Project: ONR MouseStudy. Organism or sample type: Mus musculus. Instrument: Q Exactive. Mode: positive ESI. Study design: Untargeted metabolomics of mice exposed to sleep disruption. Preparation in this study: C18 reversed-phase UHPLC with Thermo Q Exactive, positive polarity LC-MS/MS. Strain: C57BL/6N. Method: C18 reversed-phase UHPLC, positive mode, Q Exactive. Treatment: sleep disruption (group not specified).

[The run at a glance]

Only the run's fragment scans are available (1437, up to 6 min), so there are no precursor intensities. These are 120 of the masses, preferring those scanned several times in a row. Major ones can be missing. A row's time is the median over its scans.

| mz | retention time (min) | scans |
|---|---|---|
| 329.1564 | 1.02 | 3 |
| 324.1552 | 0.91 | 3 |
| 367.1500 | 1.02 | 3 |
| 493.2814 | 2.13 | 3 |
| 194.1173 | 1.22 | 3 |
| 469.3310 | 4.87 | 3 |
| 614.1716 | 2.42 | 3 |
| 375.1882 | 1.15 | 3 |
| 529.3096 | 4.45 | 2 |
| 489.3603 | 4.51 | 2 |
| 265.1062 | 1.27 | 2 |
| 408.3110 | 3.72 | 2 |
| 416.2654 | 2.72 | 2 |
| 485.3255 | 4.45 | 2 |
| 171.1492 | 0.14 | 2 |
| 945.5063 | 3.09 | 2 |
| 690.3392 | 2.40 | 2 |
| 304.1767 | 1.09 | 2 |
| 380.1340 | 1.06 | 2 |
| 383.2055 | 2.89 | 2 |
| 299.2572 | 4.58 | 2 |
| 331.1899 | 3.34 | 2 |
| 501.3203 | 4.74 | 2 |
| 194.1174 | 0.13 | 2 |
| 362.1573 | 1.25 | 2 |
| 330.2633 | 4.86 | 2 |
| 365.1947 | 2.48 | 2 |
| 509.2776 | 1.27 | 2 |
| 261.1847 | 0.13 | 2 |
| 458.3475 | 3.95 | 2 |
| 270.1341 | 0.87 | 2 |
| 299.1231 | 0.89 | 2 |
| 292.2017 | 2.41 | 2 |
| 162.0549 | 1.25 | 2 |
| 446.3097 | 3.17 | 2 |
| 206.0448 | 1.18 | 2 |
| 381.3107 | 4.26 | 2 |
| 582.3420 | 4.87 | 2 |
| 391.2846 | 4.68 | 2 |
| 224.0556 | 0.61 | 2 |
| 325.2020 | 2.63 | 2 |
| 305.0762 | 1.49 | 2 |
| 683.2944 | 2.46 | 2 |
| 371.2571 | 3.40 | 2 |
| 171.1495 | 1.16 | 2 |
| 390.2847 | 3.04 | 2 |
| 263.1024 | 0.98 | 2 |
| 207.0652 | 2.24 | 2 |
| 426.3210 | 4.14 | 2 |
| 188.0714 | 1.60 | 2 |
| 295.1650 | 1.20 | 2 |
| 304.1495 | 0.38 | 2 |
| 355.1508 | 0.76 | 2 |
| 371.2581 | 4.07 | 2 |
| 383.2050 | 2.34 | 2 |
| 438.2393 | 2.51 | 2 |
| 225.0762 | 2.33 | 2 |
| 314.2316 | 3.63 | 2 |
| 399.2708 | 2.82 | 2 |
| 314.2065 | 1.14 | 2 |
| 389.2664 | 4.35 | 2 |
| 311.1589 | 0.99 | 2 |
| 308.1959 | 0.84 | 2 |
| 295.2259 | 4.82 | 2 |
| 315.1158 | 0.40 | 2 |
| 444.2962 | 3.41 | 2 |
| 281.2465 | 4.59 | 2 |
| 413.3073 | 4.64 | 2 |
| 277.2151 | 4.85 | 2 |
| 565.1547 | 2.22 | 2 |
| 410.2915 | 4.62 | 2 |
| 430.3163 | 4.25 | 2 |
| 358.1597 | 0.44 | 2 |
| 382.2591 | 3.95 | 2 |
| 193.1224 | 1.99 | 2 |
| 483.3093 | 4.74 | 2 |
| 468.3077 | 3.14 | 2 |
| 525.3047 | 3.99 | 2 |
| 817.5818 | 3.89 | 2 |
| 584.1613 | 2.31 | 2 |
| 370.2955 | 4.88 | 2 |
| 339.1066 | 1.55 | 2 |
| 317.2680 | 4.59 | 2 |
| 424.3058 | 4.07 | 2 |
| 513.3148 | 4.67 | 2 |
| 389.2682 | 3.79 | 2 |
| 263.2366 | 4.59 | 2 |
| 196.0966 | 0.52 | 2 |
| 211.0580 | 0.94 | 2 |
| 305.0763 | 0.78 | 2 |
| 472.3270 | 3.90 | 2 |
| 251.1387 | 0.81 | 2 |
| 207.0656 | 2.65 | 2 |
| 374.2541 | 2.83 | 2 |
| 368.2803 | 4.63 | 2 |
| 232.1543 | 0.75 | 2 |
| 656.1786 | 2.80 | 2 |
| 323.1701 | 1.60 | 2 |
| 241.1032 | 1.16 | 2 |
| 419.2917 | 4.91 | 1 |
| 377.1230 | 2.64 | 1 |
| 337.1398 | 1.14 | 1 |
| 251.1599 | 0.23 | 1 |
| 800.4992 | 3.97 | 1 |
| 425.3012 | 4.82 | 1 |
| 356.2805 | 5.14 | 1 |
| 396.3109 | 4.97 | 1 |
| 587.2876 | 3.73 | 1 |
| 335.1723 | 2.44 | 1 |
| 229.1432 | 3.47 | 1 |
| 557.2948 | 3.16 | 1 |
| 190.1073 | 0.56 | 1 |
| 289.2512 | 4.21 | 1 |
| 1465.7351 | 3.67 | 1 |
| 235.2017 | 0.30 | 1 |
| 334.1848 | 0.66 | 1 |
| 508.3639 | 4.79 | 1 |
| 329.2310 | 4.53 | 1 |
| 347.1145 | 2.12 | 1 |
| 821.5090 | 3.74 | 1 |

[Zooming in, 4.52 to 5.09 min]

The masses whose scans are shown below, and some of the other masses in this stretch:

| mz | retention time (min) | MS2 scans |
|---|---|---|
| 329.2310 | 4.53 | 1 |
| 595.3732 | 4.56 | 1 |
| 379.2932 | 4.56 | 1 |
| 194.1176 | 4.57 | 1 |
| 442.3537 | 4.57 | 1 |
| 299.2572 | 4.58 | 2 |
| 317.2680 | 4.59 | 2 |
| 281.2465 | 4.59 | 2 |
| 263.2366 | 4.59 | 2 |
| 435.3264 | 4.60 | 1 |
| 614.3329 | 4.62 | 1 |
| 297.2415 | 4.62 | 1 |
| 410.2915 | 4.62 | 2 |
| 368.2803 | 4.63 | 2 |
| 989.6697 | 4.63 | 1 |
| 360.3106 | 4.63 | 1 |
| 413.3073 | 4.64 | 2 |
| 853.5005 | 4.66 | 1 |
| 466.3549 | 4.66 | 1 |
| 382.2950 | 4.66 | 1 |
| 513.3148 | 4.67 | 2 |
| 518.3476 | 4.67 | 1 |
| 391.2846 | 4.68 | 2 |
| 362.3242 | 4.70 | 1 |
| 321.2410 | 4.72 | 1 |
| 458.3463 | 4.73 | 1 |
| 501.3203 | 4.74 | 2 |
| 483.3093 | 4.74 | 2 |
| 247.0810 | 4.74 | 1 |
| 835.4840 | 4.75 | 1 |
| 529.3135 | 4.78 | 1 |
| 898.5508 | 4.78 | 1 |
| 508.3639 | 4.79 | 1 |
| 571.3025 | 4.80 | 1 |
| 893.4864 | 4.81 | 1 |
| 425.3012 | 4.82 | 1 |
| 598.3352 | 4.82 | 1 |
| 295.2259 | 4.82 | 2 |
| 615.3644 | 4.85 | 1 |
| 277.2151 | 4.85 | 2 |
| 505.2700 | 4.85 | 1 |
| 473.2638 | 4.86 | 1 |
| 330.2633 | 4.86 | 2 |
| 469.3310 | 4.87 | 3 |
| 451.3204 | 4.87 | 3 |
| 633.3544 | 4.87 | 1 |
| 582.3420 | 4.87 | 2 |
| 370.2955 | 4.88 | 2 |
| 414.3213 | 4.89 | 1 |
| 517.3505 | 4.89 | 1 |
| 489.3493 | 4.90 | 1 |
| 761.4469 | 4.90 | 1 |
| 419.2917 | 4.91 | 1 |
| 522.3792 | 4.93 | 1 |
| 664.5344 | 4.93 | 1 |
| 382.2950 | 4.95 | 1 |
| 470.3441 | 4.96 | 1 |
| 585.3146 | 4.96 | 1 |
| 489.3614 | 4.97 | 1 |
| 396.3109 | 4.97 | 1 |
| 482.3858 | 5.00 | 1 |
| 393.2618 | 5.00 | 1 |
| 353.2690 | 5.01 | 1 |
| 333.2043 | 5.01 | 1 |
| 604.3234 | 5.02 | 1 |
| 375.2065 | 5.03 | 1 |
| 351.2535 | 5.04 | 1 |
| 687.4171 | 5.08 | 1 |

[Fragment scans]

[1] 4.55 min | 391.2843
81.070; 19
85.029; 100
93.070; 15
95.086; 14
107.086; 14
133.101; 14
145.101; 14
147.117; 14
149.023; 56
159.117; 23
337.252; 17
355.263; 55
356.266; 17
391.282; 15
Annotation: Ion formula probably C24H39O4+. Class: Steroids and steroid derivatives. A better scan would help confirm this.
Peak formulas, by exact mass:
391.282 precursor
355.263 C24H35O2+ loss of 2 H2O
337.252 C24H33O+ loss of 3 H2O
159.117 C12H15+
149.023 C8H5O3+
147.117 C11H15+
145.101 C11H13+
133.101 C10H13+
107.086 C8H11+
95.086 C7H11+
93.070 C7H9+
85.029 C4H5O2+
81.070 C6H9+

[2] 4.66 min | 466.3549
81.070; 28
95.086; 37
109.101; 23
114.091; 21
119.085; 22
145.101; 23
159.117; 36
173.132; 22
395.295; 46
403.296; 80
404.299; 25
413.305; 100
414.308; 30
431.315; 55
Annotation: Composition C27H48NO5+; not identified further. Class: Steroids and steroid derivatives.
Peak formulas, by exact mass:
431.315 C27H43O4+ loss of H2O + NH3
413.305 C27H41O3+ loss of 2 H2O + NH3
395.295 C27H39O2+
173.132 C13H17+
159.117 C12H15+
145.101 C11H13+
119.085 C9H11+
109.101 C8H13+
95.086 C7H11+
81.070 C6H9+

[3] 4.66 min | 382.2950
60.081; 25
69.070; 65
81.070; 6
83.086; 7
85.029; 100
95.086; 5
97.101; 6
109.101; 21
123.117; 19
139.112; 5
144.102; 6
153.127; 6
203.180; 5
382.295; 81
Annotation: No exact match. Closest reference: CAR 18:2 ([M+H]+ 424.3421), shifted by -42.0470 (-C3H6). 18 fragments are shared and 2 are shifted. So [M+H]+ of C22H39NO4. Suggests C3H6 fewer (shorter chain). Treat the relationship as a lead only.
Peak formulas, by exact mass:
382.295 precursor
203.180 C15H23+
144.102 C7H14NO2+
123.117 C9H15+
109.101 C8H13+
97.101 C7H13+
95.086 C7H11+
85.029 C4H5O2+
83.086 C6H11+
81.070 C6H9+
69.070 C5H9+
60.081 C3H10N+

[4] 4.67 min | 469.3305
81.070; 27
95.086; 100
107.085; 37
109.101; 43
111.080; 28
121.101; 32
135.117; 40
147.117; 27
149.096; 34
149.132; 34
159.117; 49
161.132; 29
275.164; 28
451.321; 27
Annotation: Composition C30H45O4+; not identified further. Class: Prenol lipids.
Peak formulas, by exact mass:
451.321 C30H43O3+ loss of H2O
275.164 C17H23O3+
161.132 C12H17+
159.117 C12H15+
149.132 C11H17+
149.096 C10H13O+
147.117 C11H15+
135.117 C10H15+
111.080 C7H11O+
109.101 C8H13+
107.085 C8H11+
95.086 C7H11+
81.070 C6H9+

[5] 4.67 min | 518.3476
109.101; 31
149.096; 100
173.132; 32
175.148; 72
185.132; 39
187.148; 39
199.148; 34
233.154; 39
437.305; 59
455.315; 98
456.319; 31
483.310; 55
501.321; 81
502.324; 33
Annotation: Likely formula C30H44O6 ([M+NH4]+, ion C30H48NO6+).
Peak formulas, by exact mass:
501.321 C30H45O6+ loss of NH3
483.310 C30H43O5+ loss of H2O + NH3
455.315 C29H43O4+ loss of CH5NO2
437.305 C29H41O3+
233.154 C15H21O2+
199.148 C15H19+
187.148 C14H19+
185.132 C14H17+
175.148 C13H19+
173.132 C13H17+
149.096 C10H13O+
109.101 C8H13+

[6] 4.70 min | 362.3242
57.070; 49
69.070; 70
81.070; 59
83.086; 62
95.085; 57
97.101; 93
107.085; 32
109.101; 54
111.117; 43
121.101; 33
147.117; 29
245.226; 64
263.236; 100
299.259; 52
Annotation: Likely formula C20H40O4 ([M+NH4]+, ion C20H44NO4+). Class: Fatty Acyls.
Peak formulas, by exact mass:
299.259 C18H35O3+
263.236 C18H31O+
245.226 C18H29+
147.117 C11H15+
111.117 C8H15+
109.101 C8H13+
107.085 C8H11+
97.101 C7H13+
95.085 C7H11+
83.086 C6H11+
81.070 C6H9+
69.070 C5H9+
57.070 C4H9+

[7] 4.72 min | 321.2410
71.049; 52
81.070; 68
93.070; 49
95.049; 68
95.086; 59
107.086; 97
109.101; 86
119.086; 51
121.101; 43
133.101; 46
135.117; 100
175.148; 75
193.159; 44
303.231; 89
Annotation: Likely formula C20H32O3 ([M+H]+, ion C20H33O3+).
Peak formulas, by exact mass:
303.231 C20H31O2+ loss of H2O
193.159 C13H21O+
175.148 C13H19+
135.117 C10H15+
133.101 C10H13+
119.086 C9H11+
109.101 C8H13+
107.086 C8H11+
95.086 C7H11+
95.049 C6H7O+
93.070 C7H9+
81.070 C6H9+
71.049 C4H7O+

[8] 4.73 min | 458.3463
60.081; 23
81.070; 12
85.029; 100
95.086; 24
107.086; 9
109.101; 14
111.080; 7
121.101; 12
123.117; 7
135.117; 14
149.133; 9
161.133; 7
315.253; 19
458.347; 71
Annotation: Fragments are those of a acylcarnitine. Mass fits CAR 18:1;O2, C25H47NO6, as [M+H]+.
Peak formulas, by exact mass:
458.347 precursor
315.253 C18H35O4+
161.133 C12H17+
149.133 C11H17+
135.117 C10H15+
123.117 C9H15+
111.080 C7H11O+
109.101 C8H13+
107.086 C8H11+
95.086 C7H11+
85.029 C4H5O2+
81.070 C6H9+
60.081 C3H10N+

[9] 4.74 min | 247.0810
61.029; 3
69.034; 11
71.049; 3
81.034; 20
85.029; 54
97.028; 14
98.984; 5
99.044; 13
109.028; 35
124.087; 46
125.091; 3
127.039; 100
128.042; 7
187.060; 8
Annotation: Composition C10H15O7+; not identified further.
Peak formulas, by exact mass:
187.060 C8H11O5+ loss of C2H4O2
127.039 C6H7O3+
109.028 C6H5O2+
99.044 C5H7O2+
97.028 C5H5O2+
85.029 C4H5O2+
81.034 C5H5O+
69.034 C4H5O+

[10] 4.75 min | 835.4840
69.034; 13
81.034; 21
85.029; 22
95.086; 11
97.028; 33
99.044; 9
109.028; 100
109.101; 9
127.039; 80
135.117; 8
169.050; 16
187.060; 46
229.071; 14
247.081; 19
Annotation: Composition C45H71O14+; not identified further.
Peak formulas, by exact mass:
247.081 C10H15O7+
229.071 C10H13O6+
187.060 C8H11O5+
169.050 C8H9O4+
135.117 C10H15+
127.039 C6H7O3+
109.101 C8H13+
109.028 C6H5O2+
99.044 C5H7O2+
97.028 C5H5O2+
95.086 C7H11+
85.029 C4H5O2+
81.034 C5H5O+
69.034 C4H5O+

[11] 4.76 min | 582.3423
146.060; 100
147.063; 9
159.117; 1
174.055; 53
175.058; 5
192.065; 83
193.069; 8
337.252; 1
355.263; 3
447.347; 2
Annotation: Ion formula probably C34H48NO7+.
Peak formulas, by exact mass:
192.065 C10H10NO3+
174.055 C10H8NO2+
146.060 C9H8NO+

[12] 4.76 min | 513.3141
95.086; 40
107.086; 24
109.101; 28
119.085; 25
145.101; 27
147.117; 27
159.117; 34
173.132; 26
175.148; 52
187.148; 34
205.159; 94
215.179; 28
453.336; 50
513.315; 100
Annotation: Ranked ion formulas (unconfirmed): C30H45N2O3S+ 0.20. Small ions: 173.132 C13H17+, 159.117 C12H15+, 147.117 C11H15+, 145.101 C11H13+, 119.085 C9H11+, 109.101 C8H13+, 107.086 C8H11+, 95.086 C7H11+.

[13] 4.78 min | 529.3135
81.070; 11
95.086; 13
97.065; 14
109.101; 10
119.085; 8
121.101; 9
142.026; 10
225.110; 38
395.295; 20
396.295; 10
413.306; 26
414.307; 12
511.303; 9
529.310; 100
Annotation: Mass differences fit H2O to 511.303. Small ions: 119.085 C9H11+, 109.101 C8H13+, 95.086 C7H11+, 81.070 C6H9+.

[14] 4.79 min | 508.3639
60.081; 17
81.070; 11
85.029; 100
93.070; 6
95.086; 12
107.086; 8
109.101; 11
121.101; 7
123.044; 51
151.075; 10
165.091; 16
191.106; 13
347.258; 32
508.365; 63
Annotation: Fragments are those of a acylcarnitine. Mass fits CAR 22:4;O2, C29H49NO6, as [M+H]+.
Peak formulas, by exact mass:
508.365 precursor
347.258 C22H35O3+
191.106 C12H15O2+
165.091 C10H13O2+
151.075 C9H11O2+
123.044 C7H7O2+
109.101 C8H13+
107.086 C8H11+
95.086 C7H11+
93.070 C7H9+
85.029 C4H5O2+
81.070 C6H9+
60.081 C3H10N+

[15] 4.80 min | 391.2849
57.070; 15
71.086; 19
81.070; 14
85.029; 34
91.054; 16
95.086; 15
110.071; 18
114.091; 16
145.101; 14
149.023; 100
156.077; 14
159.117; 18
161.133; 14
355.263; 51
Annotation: Likely formula C24H38O4 ([M+H]+, ion C24H39O4+). Class: Steroids and steroid derivatives.
Candidates for C24H38O4 [M+H]+, with the chance of each:
3beta,7beta-Dihydroxychol-5-en-24-oic Acid, CC(CCC(=O)O)C1CCC2C3C(O)C=C4CC(O)CCC4(C)C3CCC12C (0.19)
3alpha,12alpha-Dihydroxy-5beta-chol-14-en-24-oic Acid, CC(CCC(=O)O)C1CC=C2C3CCC4CC(O)CCC4(C)C3CC(O)C21C (0.19)
3beta,6beta-Dihydroxychol-4-en-24-oic Acid, CC(CCC(=O)O)C1CCC2C3CC(O)C4=CC(O)CCC4(C)C3CCC12C (0.09)
none of these (0.53)
Peak formulas, by exact mass:
355.263 C24H35O2+ loss of 2 H2O
161.133 C12H17+
159.117 C12H15+
149.023 C8H5O3+
145.101 C11H13+
95.086 C7H11+
91.054 C7H7+
85.029 C4H5O2+
81.070 C6H9+
71.086 C5H11+
57.070 C4H9+

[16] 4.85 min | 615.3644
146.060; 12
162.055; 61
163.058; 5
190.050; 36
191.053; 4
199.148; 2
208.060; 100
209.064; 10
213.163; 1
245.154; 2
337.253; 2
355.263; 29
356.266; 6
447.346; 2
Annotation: Ion formula probably C34H51N2O8+. Class: Steroids and steroid derivatives.
Peak formulas, by exact mass:
355.263 C24H35O2+
208.060 C10H10NO4+
190.050 C10H8NO3+
162.055 C9H8NO2+
146.060 C9H8NO+

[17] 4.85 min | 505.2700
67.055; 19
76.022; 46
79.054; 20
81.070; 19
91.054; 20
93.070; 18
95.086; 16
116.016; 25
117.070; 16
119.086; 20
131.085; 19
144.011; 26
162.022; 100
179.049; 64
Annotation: Ion formula probably C27H41N2O5S+.
Peak formulas, by exact mass:
162.022 C5H8NO3S+
144.011 C5H6NO2S+
131.085 C10H11+
119.086 C9H11+
117.070 C9H9+
116.016 C4H6NOS+
95.086 C7H11+
93.070 C7H9+
91.054 C7H7+
81.070 C6H9+
79.054 C6H7+
76.022 C2H6NS+
67.055 C5H7+

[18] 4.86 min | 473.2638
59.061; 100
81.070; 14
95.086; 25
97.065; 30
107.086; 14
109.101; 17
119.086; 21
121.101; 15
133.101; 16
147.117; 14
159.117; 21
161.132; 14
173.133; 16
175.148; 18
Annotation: Ion formula probably C22H43NaO7P+. Another ion of the same compound would help confirm this.
Peak formulas, by exact mass:
175.148 C13H19+
173.133 C13H17+
161.132 C12H17+
159.117 C12H15+
147.117 C11H15+
133.101 C10H13+
119.086 C9H11+
109.101 C8H13+
107.086 C8H11+
97.065 C6H9O+
95.086 C7H11+
81.070 C6H9+

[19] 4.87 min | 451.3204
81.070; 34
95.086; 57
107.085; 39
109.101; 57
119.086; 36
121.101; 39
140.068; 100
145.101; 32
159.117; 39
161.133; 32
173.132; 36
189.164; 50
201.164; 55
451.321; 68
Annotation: Composition C30H43O3+; not identified further.
Peak formulas, by exact mass:
451.321 precursor
201.164 C15H21+
189.164 C14H21+
173.132 C13H17+
161.133 C12H17+
159.117 C12H15+
145.101 C11H13+
119.086 C9H11+
109.101 C8H13+
107.085 C8H11+
95.086 C7H11+
81.070 C6H9+

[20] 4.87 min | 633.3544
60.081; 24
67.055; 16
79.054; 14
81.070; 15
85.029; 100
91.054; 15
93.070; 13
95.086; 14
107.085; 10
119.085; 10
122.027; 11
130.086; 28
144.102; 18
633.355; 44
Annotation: Small ions: 119.085 C9H11+, 107.085 C8H11+, 95.086 C7H11+, 93.070 C7H9+, 91.054 C7H7+, 85.029 C4H5O2+, 81.070 C6H9+, 79.054 C6H7+, 67.055 C5H7+, 60.081 C3H10N+.

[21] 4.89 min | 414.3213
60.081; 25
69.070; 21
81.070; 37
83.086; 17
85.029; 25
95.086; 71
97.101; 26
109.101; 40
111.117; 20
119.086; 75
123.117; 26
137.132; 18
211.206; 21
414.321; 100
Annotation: Composition C23H44NO5+; not identified further.
Peak formulas, by exact mass:
414.321 precursor
211.206 C14H27O+
137.132 C10H17+
123.117 C9H15+
119.086 C9H11+
111.117 C8H15+
109.101 C8H13+
97.101 C7H13+
95.086 C7H11+
85.029 C4H5O2+
83.086 C6H11+
81.070 C6H9+
69.070 C5H9+
60.081 C3H10N+

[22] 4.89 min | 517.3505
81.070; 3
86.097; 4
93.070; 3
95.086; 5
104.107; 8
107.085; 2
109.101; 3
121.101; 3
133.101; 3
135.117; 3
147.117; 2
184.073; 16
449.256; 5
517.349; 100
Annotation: Small ions: 147.117 C11H15+, 135.117 C10H15+, 133.101 C10H13+, 109.101 C8H13+, 107.085 C8H11+, 104.107 C5H14NO+, 95.086 C7H11+, 93.070 C7H9+, 86.097 C5H12N+, 81.070 C6H9+.

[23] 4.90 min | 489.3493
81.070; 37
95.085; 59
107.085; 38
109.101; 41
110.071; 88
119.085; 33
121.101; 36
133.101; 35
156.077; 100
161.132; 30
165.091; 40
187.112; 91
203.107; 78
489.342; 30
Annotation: Small ions: 161.132 C12H17+, 133.101 C10H13+, 119.085 C9H11+, 109.101 C8H13+, 107.085 C8H11+, 95.085 C7H11+, 81.070 C6H9+.

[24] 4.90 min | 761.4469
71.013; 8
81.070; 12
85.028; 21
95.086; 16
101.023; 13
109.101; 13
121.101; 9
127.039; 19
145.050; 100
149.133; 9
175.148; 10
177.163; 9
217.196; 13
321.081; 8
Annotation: Small ions: 149.133 C11H17+, 109.101 C8H13+, 101.023 C4H5O3+, 95.086 C7H11+, 85.028 C4H5O2+, 81.070 C6H9+, 71.013 C3H3O2+.

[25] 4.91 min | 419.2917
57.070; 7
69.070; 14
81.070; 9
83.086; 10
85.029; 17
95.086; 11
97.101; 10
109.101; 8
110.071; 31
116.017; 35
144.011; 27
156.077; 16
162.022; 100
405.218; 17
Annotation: Ion formula probably C27H40NaO2+. Another ion of the same compound would help confirm this. Much of the strong signal is not assigned to this ion.

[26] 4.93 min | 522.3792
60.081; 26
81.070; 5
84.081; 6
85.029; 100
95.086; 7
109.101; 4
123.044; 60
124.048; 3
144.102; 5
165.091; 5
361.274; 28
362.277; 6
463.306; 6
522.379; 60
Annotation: Likely formula C30H51NO6 ([M+H]+, ion C30H52NO6+). Class: Fatty Acyls.
Candidates for C30H51NO6 [M+H]+, with the chance of each:
C[N+](C)(C)CC(CC(=O)[O-])OC(=O)CCCCCCCCCCCCCCCCc1cc(O)cc(O)c1 (in silico) (0.13)
CC(CCCCCCCCCCCCCCc1cc(O)cc(O)c1)C(=O)OC(CC(=O)[O-])C[N+](C)(C)C (in silico) (0.04)
none of these (0.83)
Peak formulas, by exact mass:
522.379 precursor
463.306 C27H43O6+ loss of C3H9N
361.274 C23H37O3+
165.091 C10H13O2+
144.102 C7H14NO2+
123.044 C7H7O2+
109.101 C8H13+
95.086 C7H11+
85.029 C4H5O2+
84.081 C5H10N+
81.070 C6H9+
60.081 C3H10N+

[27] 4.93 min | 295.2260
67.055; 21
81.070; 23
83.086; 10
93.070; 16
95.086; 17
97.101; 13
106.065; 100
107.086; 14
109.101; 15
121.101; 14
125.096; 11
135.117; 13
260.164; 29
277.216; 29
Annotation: Composition C18H31O3+; not identified further.
Peak formulas, by exact mass:
277.216 C18H29O2+ loss of H2O
135.117 C10H15+
125.096 C8H13O+
109.101 C8H13+
107.086 C8H11+
97.101 C7H13+
95.086 C7H11+
93.070 C7H9+
83.086 C6H11+
81.070 C6H9+
67.055 C5H7+

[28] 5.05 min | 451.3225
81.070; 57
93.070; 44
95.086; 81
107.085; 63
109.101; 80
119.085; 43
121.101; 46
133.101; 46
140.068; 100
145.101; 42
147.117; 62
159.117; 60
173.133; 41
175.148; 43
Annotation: Composition C30H43O3+; not identified further.
Peak formulas, by exact mass:
175.148 C13H19+
173.133 C13H17+
159.117 C12H15+
147.117 C11H15+
145.101 C11H13+
133.101 C10H13+
119.085 C9H11+
109.101 C8H13+
107.085 C8H11+
95.086 C7H11+
93.070 C7H9+
81.070 C6H9+

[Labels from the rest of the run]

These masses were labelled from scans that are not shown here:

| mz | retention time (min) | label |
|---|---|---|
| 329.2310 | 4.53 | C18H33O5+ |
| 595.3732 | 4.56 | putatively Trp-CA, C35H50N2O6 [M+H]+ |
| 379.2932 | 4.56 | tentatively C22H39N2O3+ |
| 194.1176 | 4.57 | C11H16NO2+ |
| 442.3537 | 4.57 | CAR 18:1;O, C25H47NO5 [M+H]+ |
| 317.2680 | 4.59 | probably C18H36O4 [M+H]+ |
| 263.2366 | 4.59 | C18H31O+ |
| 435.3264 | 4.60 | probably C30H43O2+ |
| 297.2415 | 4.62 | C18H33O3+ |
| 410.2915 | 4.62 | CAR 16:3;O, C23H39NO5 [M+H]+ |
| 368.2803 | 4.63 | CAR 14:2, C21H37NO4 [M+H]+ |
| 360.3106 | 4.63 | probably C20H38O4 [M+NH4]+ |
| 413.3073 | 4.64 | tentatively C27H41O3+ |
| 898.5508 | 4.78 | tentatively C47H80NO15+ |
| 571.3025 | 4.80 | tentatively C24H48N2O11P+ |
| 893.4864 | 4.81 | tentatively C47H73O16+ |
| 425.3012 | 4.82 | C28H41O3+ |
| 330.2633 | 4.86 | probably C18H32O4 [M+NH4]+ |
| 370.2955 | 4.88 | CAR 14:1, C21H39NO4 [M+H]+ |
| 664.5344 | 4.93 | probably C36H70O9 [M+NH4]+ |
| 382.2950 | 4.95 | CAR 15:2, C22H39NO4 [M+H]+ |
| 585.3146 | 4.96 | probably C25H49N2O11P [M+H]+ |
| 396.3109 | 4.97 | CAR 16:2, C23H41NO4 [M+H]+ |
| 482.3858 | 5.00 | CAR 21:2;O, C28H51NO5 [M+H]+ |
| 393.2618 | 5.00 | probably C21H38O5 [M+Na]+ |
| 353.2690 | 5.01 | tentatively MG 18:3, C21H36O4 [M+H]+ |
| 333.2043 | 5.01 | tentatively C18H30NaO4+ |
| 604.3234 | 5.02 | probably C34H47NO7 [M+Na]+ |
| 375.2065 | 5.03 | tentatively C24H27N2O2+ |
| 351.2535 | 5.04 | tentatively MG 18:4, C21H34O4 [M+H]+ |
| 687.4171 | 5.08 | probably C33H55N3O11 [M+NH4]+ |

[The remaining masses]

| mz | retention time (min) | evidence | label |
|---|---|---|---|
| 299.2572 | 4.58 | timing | probably [M+H-H2O]+ of the molecule that gives 317.2680 (C18H36O4) |
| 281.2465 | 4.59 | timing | probably [M+H-2H2O]+ of the molecule that gives 317.2680 (C18H36O4) |
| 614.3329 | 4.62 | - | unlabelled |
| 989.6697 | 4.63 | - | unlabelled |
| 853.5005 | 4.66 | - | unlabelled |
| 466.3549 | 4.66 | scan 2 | C27H48NO5+ |
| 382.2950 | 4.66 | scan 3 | probably C22H39NO4 [M+H]+ |
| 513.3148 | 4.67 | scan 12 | unlabelled |
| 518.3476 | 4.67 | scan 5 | probably C30H44O6 [M+NH4]+ |
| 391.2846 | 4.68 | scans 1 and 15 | probably C24H38O4 [M+H]+ |
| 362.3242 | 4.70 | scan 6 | probably C20H40O4 [M+NH4]+ |
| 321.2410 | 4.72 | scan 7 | probably C20H32O3 [M+H]+ |
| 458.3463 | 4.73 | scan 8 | CAR 18:1;O2, C25H47NO6 [M+H]+ |
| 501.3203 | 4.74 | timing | probably [M+H]+ of the molecule that gives 518.3476 (C30H44O6) |
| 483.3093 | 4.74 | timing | probably [M+H-H2O]+ of the molecule that gives 518.3476 (C30H44O6) |
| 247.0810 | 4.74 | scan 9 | C10H15O7+ |
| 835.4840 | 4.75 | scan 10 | C45H71O14+ |
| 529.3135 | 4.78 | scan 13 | unlabelled |
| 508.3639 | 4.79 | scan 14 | CAR 22:4;O2, C29H49NO6 [M+H]+ |
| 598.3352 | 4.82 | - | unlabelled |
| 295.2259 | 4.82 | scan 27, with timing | probably [M+H-H2O]+ of the molecule that gives 330.2633 (C18H32O4) |
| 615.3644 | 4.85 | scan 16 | tentatively C34H51N2O8+ |
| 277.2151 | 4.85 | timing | probably [M+H-2H2O]+ of the molecule that gives 330.2633 (C18H32O4) |
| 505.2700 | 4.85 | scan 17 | tentatively C27H41N2O5S+ |
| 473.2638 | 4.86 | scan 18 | tentatively C22H43NaO7P+ |
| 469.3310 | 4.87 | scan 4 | C30H45O4+ |
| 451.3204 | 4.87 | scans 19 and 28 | C30H43O3+ |
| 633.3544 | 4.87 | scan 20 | unlabelled |
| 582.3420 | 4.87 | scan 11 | tentatively C34H48NO7+ |
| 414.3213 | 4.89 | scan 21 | C23H44NO5+ |
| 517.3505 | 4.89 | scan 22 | unlabelled |
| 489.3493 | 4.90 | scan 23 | unlabelled |
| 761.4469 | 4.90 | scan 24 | unlabelled |
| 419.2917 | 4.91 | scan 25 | tentatively C27H40NaO2+ (the spectrum may be mixed) |
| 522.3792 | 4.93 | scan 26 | probably C30H51NO6 [M+H]+ |
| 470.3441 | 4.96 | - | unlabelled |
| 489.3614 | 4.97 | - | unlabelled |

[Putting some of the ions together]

- At 4.59 min, 3 masses probably come from one molecule, C18H36O4: 317.2680 [M+H]+, 299.2572 [M+H-H2O]+ and 281.2465 [M+H-2H2O]+.
- At 4.67 min, 3 masses probably come from one molecule, C30H44O6: 518.3476 [M+NH4]+, 501.3203 [M+H]+ and 483.3093 [M+H-H2O]+.
- At 4.86 min, 3 masses probably come from one molecule, C18H32O4: 330.2633 [M+NH4]+, 295.2259 [M+H-H2O]+ and 277.2151 [M+H-2H2O]+.